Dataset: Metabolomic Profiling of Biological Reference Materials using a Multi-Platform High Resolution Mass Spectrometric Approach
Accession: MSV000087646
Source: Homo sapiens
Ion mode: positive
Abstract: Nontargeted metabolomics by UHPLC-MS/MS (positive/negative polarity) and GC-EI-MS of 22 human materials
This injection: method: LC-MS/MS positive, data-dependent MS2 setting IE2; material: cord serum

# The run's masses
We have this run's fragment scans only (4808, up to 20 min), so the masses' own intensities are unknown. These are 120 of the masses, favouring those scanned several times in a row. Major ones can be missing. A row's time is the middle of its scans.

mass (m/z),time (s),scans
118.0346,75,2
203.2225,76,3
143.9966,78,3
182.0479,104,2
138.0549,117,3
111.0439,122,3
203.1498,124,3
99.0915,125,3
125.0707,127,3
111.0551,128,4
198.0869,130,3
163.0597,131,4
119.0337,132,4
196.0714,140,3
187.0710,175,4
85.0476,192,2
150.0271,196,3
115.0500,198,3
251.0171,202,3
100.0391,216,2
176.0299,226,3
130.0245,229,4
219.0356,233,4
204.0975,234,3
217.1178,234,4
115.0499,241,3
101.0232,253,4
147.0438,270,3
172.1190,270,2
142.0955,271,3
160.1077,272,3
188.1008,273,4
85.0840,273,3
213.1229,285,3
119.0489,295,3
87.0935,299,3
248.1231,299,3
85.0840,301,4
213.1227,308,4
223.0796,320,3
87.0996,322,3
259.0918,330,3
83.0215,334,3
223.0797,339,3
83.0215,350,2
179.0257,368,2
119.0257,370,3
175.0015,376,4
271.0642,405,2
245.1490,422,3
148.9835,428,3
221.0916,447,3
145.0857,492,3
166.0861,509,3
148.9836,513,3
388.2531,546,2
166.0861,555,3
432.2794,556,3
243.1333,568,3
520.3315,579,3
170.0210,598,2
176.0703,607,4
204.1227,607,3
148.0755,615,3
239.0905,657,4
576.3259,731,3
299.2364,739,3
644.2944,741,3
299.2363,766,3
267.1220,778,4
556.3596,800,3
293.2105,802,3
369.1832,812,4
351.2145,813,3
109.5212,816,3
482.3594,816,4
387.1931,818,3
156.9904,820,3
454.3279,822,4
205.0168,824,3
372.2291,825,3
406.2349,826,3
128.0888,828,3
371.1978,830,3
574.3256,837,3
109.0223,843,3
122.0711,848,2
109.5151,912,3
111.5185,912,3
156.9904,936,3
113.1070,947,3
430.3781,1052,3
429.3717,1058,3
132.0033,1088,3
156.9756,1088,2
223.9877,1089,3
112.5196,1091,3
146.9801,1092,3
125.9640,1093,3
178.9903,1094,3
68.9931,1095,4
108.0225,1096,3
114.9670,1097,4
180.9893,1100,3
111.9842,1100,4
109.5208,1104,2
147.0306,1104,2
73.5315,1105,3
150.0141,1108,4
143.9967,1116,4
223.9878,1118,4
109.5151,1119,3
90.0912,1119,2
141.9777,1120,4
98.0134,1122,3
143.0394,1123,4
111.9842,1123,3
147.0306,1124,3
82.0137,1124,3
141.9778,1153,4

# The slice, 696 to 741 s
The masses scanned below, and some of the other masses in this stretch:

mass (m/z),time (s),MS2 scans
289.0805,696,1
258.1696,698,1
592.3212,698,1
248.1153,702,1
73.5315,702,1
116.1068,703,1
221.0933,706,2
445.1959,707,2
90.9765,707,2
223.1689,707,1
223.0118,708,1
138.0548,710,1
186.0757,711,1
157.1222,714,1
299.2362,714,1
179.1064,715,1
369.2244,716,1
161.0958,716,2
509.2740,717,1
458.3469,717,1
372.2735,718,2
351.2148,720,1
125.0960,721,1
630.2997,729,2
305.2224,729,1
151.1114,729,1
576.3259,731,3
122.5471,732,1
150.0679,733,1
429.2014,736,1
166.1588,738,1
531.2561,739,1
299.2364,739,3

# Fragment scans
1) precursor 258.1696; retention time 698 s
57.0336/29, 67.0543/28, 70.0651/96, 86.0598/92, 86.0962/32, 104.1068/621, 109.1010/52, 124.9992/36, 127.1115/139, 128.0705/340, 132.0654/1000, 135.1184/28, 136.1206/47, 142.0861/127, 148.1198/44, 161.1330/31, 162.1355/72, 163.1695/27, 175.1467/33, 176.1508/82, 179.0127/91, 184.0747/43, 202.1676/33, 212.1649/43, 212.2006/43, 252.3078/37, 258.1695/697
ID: Peaks explained: 132.0654 C5H10NO3+, 104.1068 C5H14NO+. Likely formula C13H23NO4 ([M+H]+, ion C13H24NO4+). Class: Carboxylic acids and derivatives.

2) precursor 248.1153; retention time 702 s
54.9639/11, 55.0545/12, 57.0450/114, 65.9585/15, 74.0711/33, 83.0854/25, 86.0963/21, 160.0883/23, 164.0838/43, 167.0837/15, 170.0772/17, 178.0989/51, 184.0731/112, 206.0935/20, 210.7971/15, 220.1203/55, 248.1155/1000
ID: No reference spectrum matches. No confident formula. Losses from the precursor: CO to 220.1203. Fragments with one fitting formula: 86.0963 C5H12N+, 83.0854 C6H11+, 74.0711 C2H8N3+, 57.0450 C2H5N2+, 55.0545 C4H7+.

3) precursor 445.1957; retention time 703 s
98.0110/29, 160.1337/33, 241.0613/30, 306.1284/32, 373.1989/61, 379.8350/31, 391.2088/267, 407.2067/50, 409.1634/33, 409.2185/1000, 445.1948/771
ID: Likely cobalt adduct ion: CoC17H37N3O5Na+.

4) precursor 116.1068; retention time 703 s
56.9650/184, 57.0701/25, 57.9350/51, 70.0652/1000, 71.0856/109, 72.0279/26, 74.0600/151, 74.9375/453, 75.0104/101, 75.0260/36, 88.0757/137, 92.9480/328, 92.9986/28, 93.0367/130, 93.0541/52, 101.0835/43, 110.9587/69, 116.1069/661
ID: Fragments: 74.0600 C3H8NO+, 70.0652 C4H8N+. Ion formula C6H14NO+; adduct and structure open.

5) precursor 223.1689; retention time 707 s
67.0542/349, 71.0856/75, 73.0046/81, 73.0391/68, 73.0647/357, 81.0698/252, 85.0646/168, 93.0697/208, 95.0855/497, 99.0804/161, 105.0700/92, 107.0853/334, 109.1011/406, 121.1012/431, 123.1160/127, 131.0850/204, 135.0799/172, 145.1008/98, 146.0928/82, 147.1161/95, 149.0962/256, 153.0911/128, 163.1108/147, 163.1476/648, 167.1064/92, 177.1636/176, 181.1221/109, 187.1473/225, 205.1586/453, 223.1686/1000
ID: Fragment formulas: 205.1586 C14H21O+, 163.1476 C12H19+, 121.1012 C9H13+, 95.0855 C7H11+. Ion formula C14H23O2+; adduct and structure open.

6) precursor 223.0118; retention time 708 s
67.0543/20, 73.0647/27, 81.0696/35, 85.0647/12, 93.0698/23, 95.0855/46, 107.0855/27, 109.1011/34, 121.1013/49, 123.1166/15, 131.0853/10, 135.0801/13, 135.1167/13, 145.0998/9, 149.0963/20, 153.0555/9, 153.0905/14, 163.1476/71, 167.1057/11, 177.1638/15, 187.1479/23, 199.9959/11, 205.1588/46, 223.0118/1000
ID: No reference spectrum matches. No confident formula.

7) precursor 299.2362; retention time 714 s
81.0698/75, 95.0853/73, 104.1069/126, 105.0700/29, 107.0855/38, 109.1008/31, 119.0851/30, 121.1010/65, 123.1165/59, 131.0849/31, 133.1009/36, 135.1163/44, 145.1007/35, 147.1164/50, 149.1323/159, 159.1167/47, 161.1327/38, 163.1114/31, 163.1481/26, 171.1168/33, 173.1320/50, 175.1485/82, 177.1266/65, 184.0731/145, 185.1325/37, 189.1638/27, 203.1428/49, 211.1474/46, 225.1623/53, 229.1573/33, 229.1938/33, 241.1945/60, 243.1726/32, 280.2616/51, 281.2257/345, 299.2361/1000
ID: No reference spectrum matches. No confident formula. Losses from the precursor: H2O to 281.2257. Fragments with one fitting formula: 149.1323 C11H17+, 123.1165 C9H15+, 121.1010 C9H13+, 95.0853 C7H11+, 81.0698 C6H9+.

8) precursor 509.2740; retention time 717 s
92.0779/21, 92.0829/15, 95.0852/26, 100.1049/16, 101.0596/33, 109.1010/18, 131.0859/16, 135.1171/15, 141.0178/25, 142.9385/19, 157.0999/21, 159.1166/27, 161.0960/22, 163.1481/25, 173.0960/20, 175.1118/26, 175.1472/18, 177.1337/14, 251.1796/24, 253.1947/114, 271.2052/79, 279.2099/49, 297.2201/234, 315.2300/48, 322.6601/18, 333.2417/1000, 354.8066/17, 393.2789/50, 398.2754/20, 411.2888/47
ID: Ion formula probably C27H41O9+.
Chance of each structure for C27H42O10 [M+H-H2O]+: CC12CC(=O)C3C(CCC4CC(OC5OC(C(=O)O)C(O)C(O)C5O)CCC43C)C1CCC2C(O)CO 14%; something else 86%

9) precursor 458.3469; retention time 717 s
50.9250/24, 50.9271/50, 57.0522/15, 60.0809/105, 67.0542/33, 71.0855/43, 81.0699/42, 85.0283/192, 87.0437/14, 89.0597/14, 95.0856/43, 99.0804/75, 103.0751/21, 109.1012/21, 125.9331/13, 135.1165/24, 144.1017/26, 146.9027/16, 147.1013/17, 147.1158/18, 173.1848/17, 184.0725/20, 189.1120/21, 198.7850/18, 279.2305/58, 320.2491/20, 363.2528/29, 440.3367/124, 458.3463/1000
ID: Fragment formulas: 440.3367 C25H46NO5+, 85.0283 C4H5O2+, 60.0809 C3H10N+. Level 3: CAR 18:1;O2 | C25H47NO6 | [M+H]+. Only the carbons, unsaturation and extra oxygens of the chain are known.

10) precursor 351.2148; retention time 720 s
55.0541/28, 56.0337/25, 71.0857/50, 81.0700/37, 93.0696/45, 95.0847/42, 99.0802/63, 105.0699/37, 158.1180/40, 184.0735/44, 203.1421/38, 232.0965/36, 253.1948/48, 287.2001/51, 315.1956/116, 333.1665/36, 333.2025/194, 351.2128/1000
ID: Ion formula probably C18H32NaO5+. The call may need more than this one scan.

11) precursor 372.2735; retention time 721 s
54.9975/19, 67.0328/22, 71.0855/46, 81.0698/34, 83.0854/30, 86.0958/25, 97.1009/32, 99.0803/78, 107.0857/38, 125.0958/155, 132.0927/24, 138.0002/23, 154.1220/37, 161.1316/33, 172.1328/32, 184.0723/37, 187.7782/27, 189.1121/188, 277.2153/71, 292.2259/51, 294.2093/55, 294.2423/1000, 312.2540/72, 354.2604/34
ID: Assigned ions: 294.2423 C18H32NO2+, 189.1121 C9H17O4+, 125.0958 C8H13O+, 99.0803 C6H11O+. Ion formula probably C20H38NO5+.

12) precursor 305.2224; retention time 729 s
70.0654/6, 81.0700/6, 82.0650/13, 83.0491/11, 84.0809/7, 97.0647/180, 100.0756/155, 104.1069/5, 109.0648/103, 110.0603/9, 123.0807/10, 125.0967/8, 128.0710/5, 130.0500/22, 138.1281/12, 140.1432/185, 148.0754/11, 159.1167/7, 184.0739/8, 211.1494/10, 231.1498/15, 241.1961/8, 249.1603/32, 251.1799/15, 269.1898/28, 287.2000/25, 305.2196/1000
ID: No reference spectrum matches. Tentative formulas, best first: C18H29N2O2+, score 0.22. Losses from the precursor: C4H8 to 249.1603. Fragments with one fitting formula: 140.1432 C9H18N+, 109.0648 C7H9O+, 100.0756 C5H10NO+, 97.0647 C6H9O+, 82.0650 C5H8N+.

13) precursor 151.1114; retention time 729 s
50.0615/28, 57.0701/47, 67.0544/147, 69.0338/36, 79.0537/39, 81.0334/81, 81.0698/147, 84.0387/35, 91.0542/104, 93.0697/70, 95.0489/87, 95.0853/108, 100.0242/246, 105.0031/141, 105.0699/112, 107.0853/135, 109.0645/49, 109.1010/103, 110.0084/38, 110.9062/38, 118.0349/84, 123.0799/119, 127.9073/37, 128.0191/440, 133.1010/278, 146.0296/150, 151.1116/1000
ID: Ion formula C10H15O+; adduct and structure open.

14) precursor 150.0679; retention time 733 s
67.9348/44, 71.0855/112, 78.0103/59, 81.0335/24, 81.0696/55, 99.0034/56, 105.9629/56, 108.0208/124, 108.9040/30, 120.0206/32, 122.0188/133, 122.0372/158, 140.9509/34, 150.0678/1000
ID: Peaks explained: 122.0372 C4H9ClNO+, 120.0206 C4H7ClNO+, 108.0208 C3H7ClNO+, 81.0696 C6H9+, 78.0103 C2H5ClN+, 71.0855 C5H11+. Likely formula C6H12ClNO ([M+H]+, ion C6H13ClNO+).
Chance of each structure for C6H12ClNO [M+H]+: N-chlorohexanamide, CCCCCC(=O)NCl 41%; CCC(C)CC(=O)NCl (in silico) 4%; something else 55%

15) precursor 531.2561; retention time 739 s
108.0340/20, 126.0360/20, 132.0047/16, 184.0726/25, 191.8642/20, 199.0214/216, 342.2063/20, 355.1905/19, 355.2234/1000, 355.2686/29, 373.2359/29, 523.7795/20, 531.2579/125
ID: Peaks explained: 355.2234 C21H32NaO3+, 199.0214 C6H8NaO6+. Ion formula probably C27H40NaO9+.

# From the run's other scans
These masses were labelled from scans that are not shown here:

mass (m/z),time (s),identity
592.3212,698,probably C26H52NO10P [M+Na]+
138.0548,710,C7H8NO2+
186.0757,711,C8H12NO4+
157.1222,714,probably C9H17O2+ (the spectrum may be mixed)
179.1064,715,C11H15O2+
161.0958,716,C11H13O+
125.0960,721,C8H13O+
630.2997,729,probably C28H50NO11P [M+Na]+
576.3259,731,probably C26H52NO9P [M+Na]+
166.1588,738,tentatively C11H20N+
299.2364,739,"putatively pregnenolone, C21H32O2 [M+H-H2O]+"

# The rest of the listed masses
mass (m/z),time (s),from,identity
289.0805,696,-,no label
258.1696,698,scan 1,probably C13H23NO4 [M+H]+
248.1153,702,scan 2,no label
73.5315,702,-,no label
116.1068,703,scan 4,C6H14NO+
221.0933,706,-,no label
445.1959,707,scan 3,probably a cobalt adduct ion
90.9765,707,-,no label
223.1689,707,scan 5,C14H23O2+
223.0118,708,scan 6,no label
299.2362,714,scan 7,no label
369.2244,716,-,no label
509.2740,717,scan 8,tentatively C27H41O9+
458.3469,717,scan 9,"CAR 18:1;O2, C25H47NO6 [M+H]+"
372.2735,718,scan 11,tentatively C20H38NO5+
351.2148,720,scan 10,tentatively C18H32NaO5+
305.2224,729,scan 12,no label
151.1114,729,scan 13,C10H15O+
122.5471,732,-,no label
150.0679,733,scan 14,probably C6H12ClNO [M+H]+
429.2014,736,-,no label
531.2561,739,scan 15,tentatively C27H40NaO9+